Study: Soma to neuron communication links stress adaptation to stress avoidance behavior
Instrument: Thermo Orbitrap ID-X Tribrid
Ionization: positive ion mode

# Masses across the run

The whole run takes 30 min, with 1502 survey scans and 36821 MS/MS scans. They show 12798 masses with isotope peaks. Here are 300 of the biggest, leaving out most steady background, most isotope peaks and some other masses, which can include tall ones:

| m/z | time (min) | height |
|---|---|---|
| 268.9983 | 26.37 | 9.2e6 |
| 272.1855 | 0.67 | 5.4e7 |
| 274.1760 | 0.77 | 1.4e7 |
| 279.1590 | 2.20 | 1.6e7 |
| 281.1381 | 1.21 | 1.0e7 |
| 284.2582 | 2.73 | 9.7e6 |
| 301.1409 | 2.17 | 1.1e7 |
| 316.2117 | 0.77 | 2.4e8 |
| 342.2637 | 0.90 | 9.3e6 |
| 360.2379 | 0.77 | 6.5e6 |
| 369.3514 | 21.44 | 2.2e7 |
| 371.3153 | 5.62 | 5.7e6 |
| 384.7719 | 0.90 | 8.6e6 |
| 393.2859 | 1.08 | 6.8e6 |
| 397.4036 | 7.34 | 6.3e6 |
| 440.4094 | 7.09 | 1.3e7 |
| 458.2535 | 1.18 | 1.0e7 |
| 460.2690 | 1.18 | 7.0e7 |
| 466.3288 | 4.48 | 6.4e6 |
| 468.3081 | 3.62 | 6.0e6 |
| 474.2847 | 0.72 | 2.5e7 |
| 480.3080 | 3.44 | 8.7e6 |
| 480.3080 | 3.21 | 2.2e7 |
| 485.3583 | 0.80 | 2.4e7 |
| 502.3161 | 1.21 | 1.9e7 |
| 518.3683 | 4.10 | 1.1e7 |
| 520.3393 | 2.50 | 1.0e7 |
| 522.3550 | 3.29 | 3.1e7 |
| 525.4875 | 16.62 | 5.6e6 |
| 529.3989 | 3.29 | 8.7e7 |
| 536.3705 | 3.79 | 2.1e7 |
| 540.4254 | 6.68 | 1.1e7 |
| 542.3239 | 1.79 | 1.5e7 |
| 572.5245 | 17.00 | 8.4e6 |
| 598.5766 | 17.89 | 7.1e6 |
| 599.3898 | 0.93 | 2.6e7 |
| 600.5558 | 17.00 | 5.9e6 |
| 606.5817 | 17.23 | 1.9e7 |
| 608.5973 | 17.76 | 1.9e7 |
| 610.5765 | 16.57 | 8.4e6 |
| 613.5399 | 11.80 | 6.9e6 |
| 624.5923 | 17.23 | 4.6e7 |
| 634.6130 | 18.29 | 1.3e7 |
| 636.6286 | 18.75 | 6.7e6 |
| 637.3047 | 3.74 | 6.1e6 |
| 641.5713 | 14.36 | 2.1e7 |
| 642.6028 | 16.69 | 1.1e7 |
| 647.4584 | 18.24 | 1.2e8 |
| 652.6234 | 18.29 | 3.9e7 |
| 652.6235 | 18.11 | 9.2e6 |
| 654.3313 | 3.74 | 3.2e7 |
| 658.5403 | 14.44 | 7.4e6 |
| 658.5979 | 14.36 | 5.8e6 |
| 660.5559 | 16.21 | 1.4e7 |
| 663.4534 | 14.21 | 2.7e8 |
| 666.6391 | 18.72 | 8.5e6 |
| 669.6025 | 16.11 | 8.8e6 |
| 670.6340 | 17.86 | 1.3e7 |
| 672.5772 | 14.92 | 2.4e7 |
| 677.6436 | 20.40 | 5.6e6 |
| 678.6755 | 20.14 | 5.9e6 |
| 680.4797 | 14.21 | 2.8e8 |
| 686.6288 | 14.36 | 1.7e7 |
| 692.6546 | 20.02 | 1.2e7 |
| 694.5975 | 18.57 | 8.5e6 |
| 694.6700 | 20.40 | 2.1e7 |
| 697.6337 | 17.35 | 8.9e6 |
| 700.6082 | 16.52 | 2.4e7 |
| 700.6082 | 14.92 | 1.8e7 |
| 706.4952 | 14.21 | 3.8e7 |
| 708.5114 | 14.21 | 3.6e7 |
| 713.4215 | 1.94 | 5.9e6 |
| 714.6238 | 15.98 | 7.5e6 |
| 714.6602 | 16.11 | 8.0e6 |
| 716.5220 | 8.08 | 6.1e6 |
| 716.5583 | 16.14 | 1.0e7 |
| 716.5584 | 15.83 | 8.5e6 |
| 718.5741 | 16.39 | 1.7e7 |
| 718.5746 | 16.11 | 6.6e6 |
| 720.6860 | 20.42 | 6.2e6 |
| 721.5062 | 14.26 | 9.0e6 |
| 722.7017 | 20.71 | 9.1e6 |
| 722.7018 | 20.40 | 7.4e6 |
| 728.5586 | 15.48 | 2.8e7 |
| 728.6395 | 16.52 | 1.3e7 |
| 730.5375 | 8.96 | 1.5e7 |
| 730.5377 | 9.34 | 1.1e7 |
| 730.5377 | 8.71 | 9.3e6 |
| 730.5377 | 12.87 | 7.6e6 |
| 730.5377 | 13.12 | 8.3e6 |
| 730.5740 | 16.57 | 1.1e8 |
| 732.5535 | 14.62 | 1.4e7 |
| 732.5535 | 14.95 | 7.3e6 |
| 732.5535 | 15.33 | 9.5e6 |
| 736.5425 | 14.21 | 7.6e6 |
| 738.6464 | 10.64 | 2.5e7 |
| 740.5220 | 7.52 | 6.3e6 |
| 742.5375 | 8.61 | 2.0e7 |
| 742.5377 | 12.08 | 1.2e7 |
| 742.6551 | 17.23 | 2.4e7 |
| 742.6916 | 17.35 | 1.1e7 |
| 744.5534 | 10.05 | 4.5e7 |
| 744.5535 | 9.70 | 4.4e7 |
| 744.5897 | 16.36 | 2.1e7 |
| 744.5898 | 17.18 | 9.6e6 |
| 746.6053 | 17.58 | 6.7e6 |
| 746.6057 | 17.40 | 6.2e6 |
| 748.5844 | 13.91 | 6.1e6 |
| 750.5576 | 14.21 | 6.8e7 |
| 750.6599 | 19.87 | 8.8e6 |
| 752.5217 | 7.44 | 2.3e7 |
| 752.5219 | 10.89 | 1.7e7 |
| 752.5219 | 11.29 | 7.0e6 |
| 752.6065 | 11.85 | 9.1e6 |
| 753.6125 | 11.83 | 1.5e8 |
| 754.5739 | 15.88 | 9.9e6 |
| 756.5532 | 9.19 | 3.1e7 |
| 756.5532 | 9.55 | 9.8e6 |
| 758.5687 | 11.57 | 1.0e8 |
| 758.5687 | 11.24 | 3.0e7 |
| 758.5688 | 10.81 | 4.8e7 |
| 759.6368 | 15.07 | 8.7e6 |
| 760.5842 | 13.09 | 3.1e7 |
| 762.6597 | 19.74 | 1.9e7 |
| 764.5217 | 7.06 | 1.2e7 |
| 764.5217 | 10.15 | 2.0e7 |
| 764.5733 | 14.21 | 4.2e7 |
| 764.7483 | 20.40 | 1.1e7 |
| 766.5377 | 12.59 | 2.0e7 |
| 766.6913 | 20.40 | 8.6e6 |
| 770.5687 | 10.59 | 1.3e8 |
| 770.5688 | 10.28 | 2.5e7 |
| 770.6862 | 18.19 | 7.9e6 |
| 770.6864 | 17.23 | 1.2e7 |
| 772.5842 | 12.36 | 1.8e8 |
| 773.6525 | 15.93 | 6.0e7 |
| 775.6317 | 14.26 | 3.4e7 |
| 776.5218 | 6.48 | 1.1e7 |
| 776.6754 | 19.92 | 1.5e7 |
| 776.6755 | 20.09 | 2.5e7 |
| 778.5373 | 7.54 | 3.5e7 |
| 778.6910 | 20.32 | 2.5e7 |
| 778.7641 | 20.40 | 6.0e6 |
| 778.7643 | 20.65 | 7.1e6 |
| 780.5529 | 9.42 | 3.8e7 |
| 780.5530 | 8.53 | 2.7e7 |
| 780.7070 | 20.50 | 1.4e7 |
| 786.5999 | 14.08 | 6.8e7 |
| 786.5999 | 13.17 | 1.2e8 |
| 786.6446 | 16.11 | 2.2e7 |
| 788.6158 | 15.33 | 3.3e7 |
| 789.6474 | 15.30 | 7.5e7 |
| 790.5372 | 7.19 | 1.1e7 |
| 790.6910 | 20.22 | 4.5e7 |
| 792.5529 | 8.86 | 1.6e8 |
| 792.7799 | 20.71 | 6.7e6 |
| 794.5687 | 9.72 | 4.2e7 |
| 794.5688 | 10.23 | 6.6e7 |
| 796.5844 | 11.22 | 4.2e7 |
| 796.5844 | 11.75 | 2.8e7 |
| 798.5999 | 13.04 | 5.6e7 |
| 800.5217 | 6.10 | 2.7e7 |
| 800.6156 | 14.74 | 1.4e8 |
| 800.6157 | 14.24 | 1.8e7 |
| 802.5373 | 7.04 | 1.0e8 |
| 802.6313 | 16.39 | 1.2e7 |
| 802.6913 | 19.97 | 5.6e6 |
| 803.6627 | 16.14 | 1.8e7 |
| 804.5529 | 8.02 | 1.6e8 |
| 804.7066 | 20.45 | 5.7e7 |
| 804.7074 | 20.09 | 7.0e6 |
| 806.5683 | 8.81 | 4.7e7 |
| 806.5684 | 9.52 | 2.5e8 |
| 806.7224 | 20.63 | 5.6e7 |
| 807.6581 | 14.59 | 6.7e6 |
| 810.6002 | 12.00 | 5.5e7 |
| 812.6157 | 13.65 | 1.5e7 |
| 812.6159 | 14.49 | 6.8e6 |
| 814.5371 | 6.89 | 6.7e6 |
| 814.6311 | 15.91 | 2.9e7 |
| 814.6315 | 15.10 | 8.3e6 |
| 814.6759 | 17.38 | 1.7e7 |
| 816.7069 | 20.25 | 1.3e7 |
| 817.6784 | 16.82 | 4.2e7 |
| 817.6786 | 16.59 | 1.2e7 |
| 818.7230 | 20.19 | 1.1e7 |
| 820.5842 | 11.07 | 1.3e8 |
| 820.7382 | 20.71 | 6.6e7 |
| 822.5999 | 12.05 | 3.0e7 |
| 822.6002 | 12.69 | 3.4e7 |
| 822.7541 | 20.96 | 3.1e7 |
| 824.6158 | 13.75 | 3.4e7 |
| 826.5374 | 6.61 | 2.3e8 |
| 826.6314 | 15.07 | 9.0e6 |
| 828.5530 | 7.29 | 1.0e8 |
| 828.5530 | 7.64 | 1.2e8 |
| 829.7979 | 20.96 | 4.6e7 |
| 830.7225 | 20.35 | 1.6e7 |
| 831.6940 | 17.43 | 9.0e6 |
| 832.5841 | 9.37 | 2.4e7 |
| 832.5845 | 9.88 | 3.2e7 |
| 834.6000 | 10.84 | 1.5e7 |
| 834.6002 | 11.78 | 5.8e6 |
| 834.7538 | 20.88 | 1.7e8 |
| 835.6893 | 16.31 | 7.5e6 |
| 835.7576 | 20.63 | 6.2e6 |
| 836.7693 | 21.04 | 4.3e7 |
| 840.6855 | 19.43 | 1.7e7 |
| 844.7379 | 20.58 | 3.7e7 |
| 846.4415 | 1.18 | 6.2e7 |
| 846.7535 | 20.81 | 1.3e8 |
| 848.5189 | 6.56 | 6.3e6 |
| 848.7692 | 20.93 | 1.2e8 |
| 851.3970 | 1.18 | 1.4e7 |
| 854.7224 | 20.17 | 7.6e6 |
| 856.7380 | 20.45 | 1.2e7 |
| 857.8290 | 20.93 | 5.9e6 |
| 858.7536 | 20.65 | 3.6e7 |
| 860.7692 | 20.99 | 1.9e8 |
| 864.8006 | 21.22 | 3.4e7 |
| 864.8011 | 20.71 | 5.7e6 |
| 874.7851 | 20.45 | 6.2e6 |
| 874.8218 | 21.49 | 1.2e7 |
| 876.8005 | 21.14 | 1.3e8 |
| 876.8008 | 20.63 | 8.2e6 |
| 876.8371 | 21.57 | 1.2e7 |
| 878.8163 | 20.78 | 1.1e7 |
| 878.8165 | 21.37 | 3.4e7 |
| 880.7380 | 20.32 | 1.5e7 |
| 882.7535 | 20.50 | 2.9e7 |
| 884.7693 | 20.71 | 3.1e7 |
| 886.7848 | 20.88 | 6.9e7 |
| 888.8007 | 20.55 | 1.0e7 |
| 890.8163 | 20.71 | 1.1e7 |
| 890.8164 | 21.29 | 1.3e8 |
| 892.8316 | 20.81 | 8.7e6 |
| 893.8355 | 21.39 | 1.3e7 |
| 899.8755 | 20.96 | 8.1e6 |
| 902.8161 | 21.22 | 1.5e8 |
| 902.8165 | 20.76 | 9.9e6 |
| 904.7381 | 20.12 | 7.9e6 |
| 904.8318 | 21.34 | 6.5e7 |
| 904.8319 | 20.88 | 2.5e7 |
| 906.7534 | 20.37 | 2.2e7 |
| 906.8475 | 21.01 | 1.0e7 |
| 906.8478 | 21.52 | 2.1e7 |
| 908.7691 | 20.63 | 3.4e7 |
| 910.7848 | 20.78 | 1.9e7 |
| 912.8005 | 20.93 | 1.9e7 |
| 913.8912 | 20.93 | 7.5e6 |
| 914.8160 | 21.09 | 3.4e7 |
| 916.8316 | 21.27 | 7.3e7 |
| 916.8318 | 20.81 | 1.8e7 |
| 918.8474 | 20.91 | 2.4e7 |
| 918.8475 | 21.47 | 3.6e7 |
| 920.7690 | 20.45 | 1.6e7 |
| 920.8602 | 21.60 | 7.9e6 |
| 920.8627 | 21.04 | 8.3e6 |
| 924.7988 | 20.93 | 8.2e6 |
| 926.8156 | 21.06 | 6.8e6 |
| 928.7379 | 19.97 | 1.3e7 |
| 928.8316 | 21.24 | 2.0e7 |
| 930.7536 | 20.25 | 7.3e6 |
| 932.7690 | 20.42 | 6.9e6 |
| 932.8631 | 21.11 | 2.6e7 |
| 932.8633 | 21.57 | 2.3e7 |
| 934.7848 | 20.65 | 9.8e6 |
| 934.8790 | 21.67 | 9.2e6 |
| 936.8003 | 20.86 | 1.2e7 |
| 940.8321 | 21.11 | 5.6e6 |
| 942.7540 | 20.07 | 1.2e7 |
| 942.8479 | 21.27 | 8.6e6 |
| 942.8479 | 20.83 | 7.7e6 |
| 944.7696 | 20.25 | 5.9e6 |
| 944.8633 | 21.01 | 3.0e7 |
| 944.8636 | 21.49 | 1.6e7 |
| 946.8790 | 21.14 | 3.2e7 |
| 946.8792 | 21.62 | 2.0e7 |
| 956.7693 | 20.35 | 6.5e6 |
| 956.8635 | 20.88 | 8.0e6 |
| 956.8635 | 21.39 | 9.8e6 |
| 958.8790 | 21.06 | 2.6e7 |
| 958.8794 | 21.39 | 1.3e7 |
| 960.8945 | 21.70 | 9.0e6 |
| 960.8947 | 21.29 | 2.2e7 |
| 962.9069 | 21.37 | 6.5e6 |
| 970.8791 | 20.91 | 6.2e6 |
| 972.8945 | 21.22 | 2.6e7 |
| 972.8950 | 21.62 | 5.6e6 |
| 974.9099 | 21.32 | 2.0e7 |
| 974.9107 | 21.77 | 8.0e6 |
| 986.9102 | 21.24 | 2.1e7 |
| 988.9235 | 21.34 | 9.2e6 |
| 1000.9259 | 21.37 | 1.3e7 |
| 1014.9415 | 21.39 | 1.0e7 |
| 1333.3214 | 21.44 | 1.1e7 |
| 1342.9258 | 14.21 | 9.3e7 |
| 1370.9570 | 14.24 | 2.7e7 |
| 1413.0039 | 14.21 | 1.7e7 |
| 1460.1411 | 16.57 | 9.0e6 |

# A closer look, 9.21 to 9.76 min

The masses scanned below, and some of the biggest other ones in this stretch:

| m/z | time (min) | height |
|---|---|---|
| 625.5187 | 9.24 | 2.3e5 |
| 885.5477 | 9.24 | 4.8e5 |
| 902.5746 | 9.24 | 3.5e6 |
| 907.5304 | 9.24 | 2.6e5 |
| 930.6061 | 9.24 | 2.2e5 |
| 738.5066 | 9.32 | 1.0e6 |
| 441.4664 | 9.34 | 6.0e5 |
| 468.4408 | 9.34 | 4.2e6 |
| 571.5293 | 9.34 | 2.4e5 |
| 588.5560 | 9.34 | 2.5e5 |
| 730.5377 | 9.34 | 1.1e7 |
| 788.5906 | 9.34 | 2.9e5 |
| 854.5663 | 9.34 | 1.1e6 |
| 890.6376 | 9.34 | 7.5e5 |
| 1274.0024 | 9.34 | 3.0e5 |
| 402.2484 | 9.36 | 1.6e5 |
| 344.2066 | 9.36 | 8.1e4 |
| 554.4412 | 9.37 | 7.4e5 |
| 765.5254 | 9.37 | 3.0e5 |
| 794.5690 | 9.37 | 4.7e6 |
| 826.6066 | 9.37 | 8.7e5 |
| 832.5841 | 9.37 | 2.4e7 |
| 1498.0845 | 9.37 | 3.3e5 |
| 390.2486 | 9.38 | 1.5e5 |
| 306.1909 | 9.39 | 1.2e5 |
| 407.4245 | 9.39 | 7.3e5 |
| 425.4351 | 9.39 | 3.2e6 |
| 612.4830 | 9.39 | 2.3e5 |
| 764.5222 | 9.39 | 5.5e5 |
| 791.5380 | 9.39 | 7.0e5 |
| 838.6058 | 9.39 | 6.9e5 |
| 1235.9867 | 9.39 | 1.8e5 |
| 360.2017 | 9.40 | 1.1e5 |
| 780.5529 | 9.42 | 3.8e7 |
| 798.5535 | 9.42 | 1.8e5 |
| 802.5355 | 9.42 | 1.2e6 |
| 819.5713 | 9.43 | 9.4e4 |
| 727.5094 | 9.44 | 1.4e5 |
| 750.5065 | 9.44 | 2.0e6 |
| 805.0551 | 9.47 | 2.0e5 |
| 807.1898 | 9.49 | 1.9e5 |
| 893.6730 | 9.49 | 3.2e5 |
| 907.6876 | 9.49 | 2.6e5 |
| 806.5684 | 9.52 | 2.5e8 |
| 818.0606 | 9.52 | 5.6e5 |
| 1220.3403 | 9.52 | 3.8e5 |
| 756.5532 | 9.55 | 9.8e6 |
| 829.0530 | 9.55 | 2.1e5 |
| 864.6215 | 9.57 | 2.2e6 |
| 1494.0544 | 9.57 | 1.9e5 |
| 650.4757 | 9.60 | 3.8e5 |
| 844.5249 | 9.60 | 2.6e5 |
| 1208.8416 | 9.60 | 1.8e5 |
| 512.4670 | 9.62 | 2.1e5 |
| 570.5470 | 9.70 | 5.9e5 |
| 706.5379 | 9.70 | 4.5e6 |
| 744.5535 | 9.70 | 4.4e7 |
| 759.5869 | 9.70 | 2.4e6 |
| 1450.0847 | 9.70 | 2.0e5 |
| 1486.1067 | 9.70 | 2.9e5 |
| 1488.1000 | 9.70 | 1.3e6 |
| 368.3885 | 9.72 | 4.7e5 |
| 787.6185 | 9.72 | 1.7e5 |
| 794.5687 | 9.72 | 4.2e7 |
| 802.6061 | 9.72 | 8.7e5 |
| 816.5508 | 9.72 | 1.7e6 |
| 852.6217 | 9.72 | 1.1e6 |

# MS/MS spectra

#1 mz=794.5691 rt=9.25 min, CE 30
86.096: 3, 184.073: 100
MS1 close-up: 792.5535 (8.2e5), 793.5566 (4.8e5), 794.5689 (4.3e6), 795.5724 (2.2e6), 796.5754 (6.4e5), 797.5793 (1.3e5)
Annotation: Ion C45H81NO8P+, likely [M+H]+ of C45H80NO8P; structure open. Estimated probability 1.00. Likely class: Glycerophospholipids.
Assigned peaks:
  184.073 C5H15NO4P+

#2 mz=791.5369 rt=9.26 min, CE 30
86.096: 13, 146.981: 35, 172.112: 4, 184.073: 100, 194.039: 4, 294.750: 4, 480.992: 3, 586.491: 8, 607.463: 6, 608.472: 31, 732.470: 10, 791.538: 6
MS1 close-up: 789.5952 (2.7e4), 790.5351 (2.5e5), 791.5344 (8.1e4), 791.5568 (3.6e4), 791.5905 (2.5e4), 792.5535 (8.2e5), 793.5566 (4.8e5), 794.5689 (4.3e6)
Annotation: Best ion formula, uncertain: C43H78NNaO8P+. Estimated probability 0.81. Likely class: Glycerophospholipids. What was isolated is the M+1 isotope of that ion.

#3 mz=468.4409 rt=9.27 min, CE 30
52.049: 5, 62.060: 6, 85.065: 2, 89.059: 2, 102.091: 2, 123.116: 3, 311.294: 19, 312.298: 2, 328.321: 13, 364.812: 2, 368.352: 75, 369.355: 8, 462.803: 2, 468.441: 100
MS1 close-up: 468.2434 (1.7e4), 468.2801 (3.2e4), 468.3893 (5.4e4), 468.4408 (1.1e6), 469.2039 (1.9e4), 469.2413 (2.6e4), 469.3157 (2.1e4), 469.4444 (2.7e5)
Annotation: [M+H]+ of C29H57NO3; a weak lead is CCCCCCCCCCCCCCCCCC(=O)OCCN1C(C)(C)CC(O)CC1(C)C or something close to it. Estimated probability 0.70.
Assigned peaks:
  62.060 C2H8NO+
  311.294 C20H39O2+ loss of C9H19NO
  328.321 C20H42NO2+ loss of C9H16O
  368.352 C23H46NO2+ loss of C6H12O
  468.441 C29H58NO3+ (precursor)

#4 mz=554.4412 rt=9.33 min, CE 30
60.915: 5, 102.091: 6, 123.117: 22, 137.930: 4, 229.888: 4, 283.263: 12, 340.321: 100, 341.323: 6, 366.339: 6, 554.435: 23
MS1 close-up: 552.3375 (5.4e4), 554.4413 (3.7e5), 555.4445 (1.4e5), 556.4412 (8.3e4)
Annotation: Composition C32H60NO6+; not identified further. Estimated probability 0.96. Likely class: Fatty Acyls.
Assigned peaks:
  102.091 C5H12NO+
  123.117 C9H15+
  283.263 C18H35O2+
  340.321 C21H42NO2+
  554.435 C32H60NO6+ (precursor)

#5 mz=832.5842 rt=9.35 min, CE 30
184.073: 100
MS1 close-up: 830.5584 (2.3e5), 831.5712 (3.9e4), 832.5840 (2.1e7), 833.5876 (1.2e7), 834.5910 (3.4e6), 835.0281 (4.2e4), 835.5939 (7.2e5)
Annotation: Ion C48H83NO8P+, likely [M+H]+ of C48H82NO8P; structure open. Estimated probability 0.99. Likely class: Glycerophospholipids.
Assigned peaks:
  184.073 C5H15NO4P+

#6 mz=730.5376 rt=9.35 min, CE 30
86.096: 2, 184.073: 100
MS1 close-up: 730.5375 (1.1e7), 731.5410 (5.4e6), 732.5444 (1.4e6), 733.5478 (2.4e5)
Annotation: Composition C40H77NO8P+; not identified further. Estimated probability 1.00. Likely class: Glycerophospholipids.
Assigned peaks:
  184.073 C5H15NO4P+

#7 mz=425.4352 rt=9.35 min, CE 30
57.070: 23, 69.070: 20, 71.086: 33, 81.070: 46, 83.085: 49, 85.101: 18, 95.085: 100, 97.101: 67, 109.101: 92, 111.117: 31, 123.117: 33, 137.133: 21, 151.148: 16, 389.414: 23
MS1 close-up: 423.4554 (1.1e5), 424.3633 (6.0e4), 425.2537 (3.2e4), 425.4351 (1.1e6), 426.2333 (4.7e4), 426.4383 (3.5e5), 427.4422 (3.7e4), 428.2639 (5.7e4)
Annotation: Ion C28H57O2+, likely [M+H]+ of C28H56O2; structure open. Estimated probability 0.89.
Chance of each structure for C28H56O2 [M+H]+:
  octacos-11-ene-1,28-diol, OCCCCCCCCCCC=CCCCCCCCCCCCCCCCCO 0.05
  16-hydroxy-26-methylheptacosan-2-one, CC(=O)CCCCCCCCCCCCCC(O)CCCCCCCCCC(C)C 0.04
  octacos-10-ene-1,12-diol, CCCCCCCCCCCCCCCCC(O)C=CCCCCCCCCCO 0.04
  5-hydroxyoctacosan-9-one, CCCCCCCCCCCCCCCCCCCC(=O)CCCC(O)CCCC 0.03
  not listed 0.84
Assigned peaks:
  57.070 C4H9+
  69.070 C5H9+
  71.086 C5H11+
  81.070 C6H9+
  83.085 C6H11+
  85.101 C6H13+
  95.085 C7H11+
  97.101 C7H13+
  109.101 C8H13+
  111.117 C8H15+
  123.117 C9H15+
  137.133 C10H17+
  151.148 C11H19+
  389.414 C28H53+ loss of 2 H2O

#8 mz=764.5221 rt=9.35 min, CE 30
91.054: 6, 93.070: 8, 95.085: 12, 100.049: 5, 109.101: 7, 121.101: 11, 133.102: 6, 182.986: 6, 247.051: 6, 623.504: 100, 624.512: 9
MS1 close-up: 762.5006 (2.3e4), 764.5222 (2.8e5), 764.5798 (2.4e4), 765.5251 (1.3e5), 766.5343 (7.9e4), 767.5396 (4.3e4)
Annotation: [M+H]+ of PE 38:6, C43H74NO8P (rule-based lipid annotation). Sum composition; the individual chains are not resolved.
Assigned peaks:
  91.054 C7H7+
  93.070 C7H9+
  95.085 C7H11+
  109.101 C8H13+
  121.101 C9H13+
  247.051 C13H12O3P+
  623.504 C41H67O4+ loss of C2H8NO4P

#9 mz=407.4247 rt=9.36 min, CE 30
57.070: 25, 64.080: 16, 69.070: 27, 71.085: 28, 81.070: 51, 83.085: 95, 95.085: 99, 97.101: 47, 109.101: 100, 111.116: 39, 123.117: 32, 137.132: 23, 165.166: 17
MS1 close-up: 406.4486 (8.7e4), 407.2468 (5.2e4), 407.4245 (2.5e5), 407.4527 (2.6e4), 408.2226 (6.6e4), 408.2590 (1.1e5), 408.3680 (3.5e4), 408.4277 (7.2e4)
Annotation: Appears at about the same time as scan 7, and the two masses fit one molecule, C28H56O2, as [M+H]+ there and [M+H-H2O]+ here. That would make the ion C28H55O+.
Chance of each structure for C28H54O [M+H]+:
  octacosa-19,22-dien-10-ol, CCCCCC=CCC=CCCCCCCCCC(O)CCCCCCCCC 0.09
  octacosa-19,22-dien-11-ol, CCCCCC=CCC=CCCCCCCCC(O)CCCCCCCCCC 0.05
  CCCCCCCCC=CCCCCCCCCCCCCCCCCC(C)=O (in silico) 0.03
  not listed 0.83
Assigned peaks:
  57.070 C4H9+
  69.070 C5H9+
  71.085 C5H11+
  81.070 C6H9+
  83.085 C6H11+
  95.085 C7H11+
  97.101 C7H13+
  109.101 C8H13+
  111.116 C8H15+
  123.117 C9H15+
  137.132 C10H17+

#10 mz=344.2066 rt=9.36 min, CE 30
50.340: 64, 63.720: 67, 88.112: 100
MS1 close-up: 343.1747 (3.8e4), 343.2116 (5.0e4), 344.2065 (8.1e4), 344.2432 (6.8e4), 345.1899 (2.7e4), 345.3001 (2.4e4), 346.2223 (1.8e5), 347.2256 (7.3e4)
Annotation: Best ion formula, uncertain: C17H30NO6+. This ion alone may not settle the call. Some main peaks are unassigned, so the spectrum may be mixed.

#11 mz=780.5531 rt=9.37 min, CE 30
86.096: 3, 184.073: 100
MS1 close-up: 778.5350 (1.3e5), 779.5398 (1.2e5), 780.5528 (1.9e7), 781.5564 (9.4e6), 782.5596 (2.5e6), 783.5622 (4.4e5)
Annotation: Ion C44H79NO8P+, likely [M+H]+ of C44H78NO8P; structure open. Estimated probability 1.00. Likely class: Glycerophospholipids.
Assigned peaks:
  184.073 C5H15NO4P+

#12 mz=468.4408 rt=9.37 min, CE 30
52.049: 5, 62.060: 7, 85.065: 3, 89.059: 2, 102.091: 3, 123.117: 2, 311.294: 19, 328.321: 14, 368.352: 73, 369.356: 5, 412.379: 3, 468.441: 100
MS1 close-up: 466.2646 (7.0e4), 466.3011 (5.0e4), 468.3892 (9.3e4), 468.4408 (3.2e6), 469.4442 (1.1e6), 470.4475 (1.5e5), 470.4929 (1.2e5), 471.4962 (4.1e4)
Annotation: [M+H]+ of C29H57NO3; a weak lead is CCCCCCCCCCCCCCCCCC(=O)OCCN1C(C)(C)CC(O)CC1(C)C or something close to it. Estimated probability 0.70.
Assigned peaks:
  62.060 C2H8NO+
  311.294 C20H39O2+ loss of C9H19NO
  328.321 C20H42NO2+ loss of C9H16O
  368.352 C23H46NO2+ loss of C6H12O
  468.441 C29H58NO3+ (precursor)

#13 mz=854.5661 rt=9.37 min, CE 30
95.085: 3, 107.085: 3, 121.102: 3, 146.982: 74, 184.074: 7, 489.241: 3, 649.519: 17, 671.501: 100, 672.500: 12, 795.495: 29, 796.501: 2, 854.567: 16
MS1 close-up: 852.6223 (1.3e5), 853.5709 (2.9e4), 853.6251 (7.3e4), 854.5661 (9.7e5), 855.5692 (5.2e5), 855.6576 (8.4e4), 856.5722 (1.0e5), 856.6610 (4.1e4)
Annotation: Elutes with scan 5, and the two masses fit one molecule, C48H82NO8P, as [M+H]+ there and [M+Na]+ here. So this ion is probably C48H82NNaO8P+.
Assigned peaks:
  146.982 C2H5NaO4P+
  649.519 C43H69O4+
  854.567 C48H82NNaO8P+ (precursor)

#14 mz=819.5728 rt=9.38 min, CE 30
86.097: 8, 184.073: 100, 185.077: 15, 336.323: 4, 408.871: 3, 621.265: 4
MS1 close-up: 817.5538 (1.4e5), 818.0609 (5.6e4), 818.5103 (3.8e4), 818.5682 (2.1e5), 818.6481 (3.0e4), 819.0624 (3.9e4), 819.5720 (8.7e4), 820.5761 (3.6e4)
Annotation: Ion C47H81NO8P+, likely [M+H]+ of C47H80NO8P; structure open. Estimated probability 0.81. Likely class: Glycerophospholipids. What was isolated is the M+1 isotope of that ion.

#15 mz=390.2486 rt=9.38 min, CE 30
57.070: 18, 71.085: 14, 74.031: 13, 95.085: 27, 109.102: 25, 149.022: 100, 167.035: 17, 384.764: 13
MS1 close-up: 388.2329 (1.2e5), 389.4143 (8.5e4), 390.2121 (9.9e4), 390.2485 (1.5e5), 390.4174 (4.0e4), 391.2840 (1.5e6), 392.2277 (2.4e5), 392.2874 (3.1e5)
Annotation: Fragments with one fitting formula: 95.085 C7H11+, 71.085 C5H11+, 57.070 C4H9+.

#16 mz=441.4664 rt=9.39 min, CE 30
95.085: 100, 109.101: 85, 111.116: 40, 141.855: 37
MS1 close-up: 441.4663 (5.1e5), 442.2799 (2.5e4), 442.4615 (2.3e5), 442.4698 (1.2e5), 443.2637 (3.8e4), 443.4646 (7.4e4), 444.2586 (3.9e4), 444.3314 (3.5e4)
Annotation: Best ion formula, uncertain: C29H61O2+. Estimated probability 0.56.
Chance of each structure for C29H60O2 [M+H]+:
  Erythro-6,8-nonacosanediol, CCCCCCCCCCCCCCCCCCCCCC(O)CC(O)CCCCC 0.09
  nonacosane-1,10-diol, CCCCCCCCCCCCCCCCCCCC(O)CCCCCCCCCO 0.05
  8,10-Nonacosanediol, CCCCCCCCCCCCCCCCCCCC(O)CC(O)CCCCCCC 0.04
  not listed 0.82
Assigned peaks:
  95.085 C7H11+
  109.101 C8H13+
  111.116 C8H15+

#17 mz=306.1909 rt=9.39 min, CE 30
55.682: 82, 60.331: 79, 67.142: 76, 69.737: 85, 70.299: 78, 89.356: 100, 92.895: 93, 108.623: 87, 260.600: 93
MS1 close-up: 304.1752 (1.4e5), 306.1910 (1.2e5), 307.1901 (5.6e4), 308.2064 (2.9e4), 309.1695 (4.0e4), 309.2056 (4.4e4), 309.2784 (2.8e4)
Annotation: Best ion formula, uncertain: C14H28NO6+. This scan alone may not settle the call. Some main peaks are unassigned, so the spectrum may be mixed.

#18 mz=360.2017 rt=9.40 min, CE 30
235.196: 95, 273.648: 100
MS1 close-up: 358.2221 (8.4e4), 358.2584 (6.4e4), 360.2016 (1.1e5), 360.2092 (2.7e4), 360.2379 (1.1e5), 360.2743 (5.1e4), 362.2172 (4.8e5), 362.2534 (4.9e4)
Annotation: Best ion formula, uncertain: C17H30NO7+. This scan alone may not settle the call. Some main peaks are unassigned, so the spectrum may be mixed. The spectrum may be mixed.

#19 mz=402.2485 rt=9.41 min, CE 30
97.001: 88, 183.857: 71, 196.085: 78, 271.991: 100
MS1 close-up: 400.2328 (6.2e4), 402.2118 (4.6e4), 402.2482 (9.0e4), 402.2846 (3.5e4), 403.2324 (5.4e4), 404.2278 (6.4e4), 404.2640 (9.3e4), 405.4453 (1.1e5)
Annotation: Best ion formula, uncertain: C20H36NO7+. This ion alone may not settle the call. Some main peaks are unassigned, so the spectrum may be mixed.

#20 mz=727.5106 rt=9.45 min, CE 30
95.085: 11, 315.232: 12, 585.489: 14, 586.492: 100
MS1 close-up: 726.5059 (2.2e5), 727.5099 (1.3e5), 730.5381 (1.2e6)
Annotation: Composition C40H73NO8P+; not identified further. What was isolated is the M+1 isotope of that ion.

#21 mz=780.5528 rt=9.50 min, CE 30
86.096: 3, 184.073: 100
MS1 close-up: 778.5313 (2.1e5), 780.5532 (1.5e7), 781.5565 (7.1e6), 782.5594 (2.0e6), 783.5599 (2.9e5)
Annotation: Ion C44H79NO8P+, likely [M+H]+ of C44H78NO8P; structure open. Estimated probability 1.00.
Assigned peaks:
  184.073 C5H15NO4P+

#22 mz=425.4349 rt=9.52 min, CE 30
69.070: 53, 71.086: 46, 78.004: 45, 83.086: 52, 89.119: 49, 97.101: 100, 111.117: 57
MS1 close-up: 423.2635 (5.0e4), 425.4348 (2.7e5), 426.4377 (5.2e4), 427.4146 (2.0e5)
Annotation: Best ion formula, uncertain: C28H57O2+. Estimated probability 0.71.
Assigned peaks:
  69.070 C5H9+
  71.086 C5H11+
  83.086 C6H11+
  97.101 C7H13+
  111.117 C8H15+

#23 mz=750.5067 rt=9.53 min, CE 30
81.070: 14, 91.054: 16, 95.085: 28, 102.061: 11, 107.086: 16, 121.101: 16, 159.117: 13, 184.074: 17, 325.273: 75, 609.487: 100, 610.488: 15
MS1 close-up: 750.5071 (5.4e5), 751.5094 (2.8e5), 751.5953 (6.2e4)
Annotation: Composition C42H73NO8P+; not identified further. Estimated probability 1.00. Likely class: Glycerophospholipids.
Assigned peaks:
  81.070 C6H9+
  91.054 C7H7+
  95.085 C7H11+
  107.086 C8H11+
  121.101 C9H13+
  159.117 C12H15+
  184.074 C5H15NO4P+
  325.273 C20H37O3+
  609.487 C40H65O4+ loss of C2H8NO4P

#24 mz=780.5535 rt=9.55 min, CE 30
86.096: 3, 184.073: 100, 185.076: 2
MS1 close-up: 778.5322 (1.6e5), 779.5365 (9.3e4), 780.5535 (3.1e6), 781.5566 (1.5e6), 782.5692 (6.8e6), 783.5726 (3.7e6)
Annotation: Ion C44H79NO8P+, likely [M+H]+ of C44H78NO8P; structure open. Estimated probability 1.00. Likely class: Glycerophospholipids.
Assigned peaks:
  184.073 C5H15NO4P+

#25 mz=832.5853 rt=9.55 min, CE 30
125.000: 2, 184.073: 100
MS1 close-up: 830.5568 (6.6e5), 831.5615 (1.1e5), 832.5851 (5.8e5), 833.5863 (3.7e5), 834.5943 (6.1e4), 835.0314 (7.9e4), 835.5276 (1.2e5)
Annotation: Ion C48H83NO8P+, likely [M+H]+ of C48H82NO8P; structure open. Estimated probability 0.99. Likely class: Glycerophospholipids.
Assigned peaks:
  184.073 C5H15NO4P+

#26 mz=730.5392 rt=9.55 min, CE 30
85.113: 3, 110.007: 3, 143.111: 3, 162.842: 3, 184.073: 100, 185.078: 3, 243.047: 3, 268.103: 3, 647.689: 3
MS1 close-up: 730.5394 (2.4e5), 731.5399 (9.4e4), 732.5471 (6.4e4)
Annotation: [M+H]+ of PC 32:2, C40H76NO8P (rule-based lipid annotation).
Assigned peaks:
  184.073 C5H15NO4P+

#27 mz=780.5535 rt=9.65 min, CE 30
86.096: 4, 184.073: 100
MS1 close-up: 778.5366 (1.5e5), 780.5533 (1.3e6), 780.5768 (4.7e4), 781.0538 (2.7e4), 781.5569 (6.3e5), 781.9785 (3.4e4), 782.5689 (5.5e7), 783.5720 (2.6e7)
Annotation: Ion C44H79NO8P+, likely [M+H]+ of C44H78NO8P; structure open. Estimated probability 1.00. Likely class: Glycerophospholipids.
Assigned peaks:
  184.073 C5H15NO4P+

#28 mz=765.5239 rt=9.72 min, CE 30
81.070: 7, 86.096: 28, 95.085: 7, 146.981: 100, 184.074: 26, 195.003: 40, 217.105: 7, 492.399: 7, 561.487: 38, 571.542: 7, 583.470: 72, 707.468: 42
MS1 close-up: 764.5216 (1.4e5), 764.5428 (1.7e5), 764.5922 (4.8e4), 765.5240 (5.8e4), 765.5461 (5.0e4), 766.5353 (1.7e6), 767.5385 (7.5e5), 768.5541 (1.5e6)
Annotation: Best ion formula, uncertain: C43H75NO8P+. What was isolated is the M+1 isotope of that ion.

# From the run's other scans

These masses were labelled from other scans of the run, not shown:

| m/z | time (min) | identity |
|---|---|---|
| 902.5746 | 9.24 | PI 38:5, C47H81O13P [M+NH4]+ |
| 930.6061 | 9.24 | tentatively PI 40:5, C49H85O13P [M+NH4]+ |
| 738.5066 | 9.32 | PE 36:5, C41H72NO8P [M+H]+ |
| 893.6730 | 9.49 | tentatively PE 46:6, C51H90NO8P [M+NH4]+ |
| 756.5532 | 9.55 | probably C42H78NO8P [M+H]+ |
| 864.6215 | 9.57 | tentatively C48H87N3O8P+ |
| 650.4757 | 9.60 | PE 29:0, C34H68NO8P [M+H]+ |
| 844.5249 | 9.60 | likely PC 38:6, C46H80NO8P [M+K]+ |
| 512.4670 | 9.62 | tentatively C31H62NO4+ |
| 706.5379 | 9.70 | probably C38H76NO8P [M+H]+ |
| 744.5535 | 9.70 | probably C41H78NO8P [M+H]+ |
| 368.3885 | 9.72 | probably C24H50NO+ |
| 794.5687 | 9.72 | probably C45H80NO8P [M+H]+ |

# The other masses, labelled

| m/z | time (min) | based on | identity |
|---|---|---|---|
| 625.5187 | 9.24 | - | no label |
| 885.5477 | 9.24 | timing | probably [M+H]+ of the molecule that gives 902.5746 (PI 38:5) |
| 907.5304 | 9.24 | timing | probably [M+Na]+ of the molecule that gives 902.5746 (PI 38:5) |
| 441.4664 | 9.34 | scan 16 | tentatively C29H61O2+ |
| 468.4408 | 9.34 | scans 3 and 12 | tentatively CCCCCCCCCCCCCCCCCC(=O)OCCN1C(C)(C)CC(O)CC1(C)C or an isomer, C29H57NO3 [M+H]+, usually a lab contaminant |
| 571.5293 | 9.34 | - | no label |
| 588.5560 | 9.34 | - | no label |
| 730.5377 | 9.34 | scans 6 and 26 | PC 32:2, C40H76NO8P [M+H]+ |
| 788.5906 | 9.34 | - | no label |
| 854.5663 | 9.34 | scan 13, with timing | probably [M+Na]+ of the molecule that gives 832.5841 (C48H82NO8P) |
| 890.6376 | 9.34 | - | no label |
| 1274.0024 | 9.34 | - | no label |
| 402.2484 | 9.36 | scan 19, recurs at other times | tentatively C20H36NO7+ (the spectrum may be mixed) (perhaps background, or a peak's tail) |
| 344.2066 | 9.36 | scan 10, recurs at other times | tentatively C17H30NO6+ (the spectrum may be mixed) (perhaps background, or a peak's tail) |
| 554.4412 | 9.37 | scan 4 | C32H60NO6+ |
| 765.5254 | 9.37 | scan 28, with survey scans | probably an isotope peak of 764.5222 |
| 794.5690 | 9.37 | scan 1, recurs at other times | probably C45H80NO8P [M+H]+ (perhaps background, or a peak's tail) |
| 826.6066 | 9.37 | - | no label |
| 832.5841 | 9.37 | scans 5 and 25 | probably C48H82NO8P [M+H]+ |
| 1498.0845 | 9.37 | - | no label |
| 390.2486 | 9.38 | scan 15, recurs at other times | no label (perhaps background, or a peak's tail) |
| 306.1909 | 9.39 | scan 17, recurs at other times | tentatively C14H28NO6+ (the spectrum may be mixed) (perhaps background, or a peak's tail) |
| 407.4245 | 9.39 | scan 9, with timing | probably [M+H-H2O]+ of the molecule that gives 425.4351 (C28H56O2) |
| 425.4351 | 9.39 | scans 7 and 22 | probably C28H56O2 [M+H]+ |
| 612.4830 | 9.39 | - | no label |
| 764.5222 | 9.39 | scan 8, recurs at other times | PE 38:6, C43H74NO8P [M+H]+ (perhaps background, or a peak's tail) |
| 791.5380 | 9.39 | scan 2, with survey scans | probably an isotope peak of 790.5350 |
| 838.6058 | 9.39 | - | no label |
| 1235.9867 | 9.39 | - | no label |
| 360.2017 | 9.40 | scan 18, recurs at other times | tentatively C17H30NO7+ (the spectrum may be mixed) (perhaps background, or a peak's tail) |
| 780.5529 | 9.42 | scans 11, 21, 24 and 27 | probably C44H78NO8P [M+H]+ |
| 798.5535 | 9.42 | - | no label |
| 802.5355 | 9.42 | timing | probably [M+Na]+ of the molecule that gives 780.5529 (C44H78NO8P) |
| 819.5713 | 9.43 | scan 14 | perhaps an isotope peak of C47H81NO8P+ |
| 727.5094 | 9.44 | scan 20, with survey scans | probably an isotope peak of 726.5058 |
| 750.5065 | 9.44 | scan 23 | C42H73NO8P+ |
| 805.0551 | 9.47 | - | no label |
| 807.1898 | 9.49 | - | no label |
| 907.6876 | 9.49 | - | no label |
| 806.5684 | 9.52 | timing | probably [M+H]+ of the molecule that gives 844.5249 (likely PC 38:6) |
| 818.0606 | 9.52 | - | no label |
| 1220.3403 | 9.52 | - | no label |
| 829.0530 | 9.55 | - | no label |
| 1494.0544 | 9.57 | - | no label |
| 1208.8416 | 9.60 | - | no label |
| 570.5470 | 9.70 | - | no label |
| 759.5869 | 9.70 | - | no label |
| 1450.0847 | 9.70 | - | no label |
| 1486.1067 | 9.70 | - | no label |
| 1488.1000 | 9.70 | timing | probably [2M+H]+ of the molecule that gives 744.5535 (C41H78NO8P) |
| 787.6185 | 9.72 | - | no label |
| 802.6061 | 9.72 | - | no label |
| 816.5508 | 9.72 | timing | probably [M+Na]+ of the molecule that gives 794.5687 (C45H80NO8P) |
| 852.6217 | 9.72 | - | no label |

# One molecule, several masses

- At 9.24 min, 3 masses probably come from one molecule, PI 38:5 (C47H81O13P): 902.5746 [M+NH4]+, 885.5477 [M+H]+ and 907.5304 [M+Na]+.
- At 9.37 min, 2 masses probably come from one molecule, C48H82NO8P: 832.5841 [M+H]+ and 854.5663 [M+Na]+.
- At 9.39 min, 2 masses probably come from one molecule, C28H56O2: 425.4351 [M+H]+ and 407.4245 [M+H-H2O]+.
- At 9.42 min, 2 masses probably come from one molecule, C44H78NO8P: 780.5529 [M+H]+ and 802.5355 [M+Na]+.
- At 9.60 min, 2 masses probably come from one molecule, likely PC 38:6 (C46H80NO8P): 844.5249 [M+K]+ and 806.5684 [M+H]+.
- At 9.70 min, 2 masses probably come from one molecule, C41H78NO8P: 744.5535 [M+H]+ and 1488.1000 [2M+H]+.
- At 9.72 min, 2 masses probably come from one molecule, C45H80NO8P: 794.5687 [M+H]+ and 816.5508 [M+Na]+.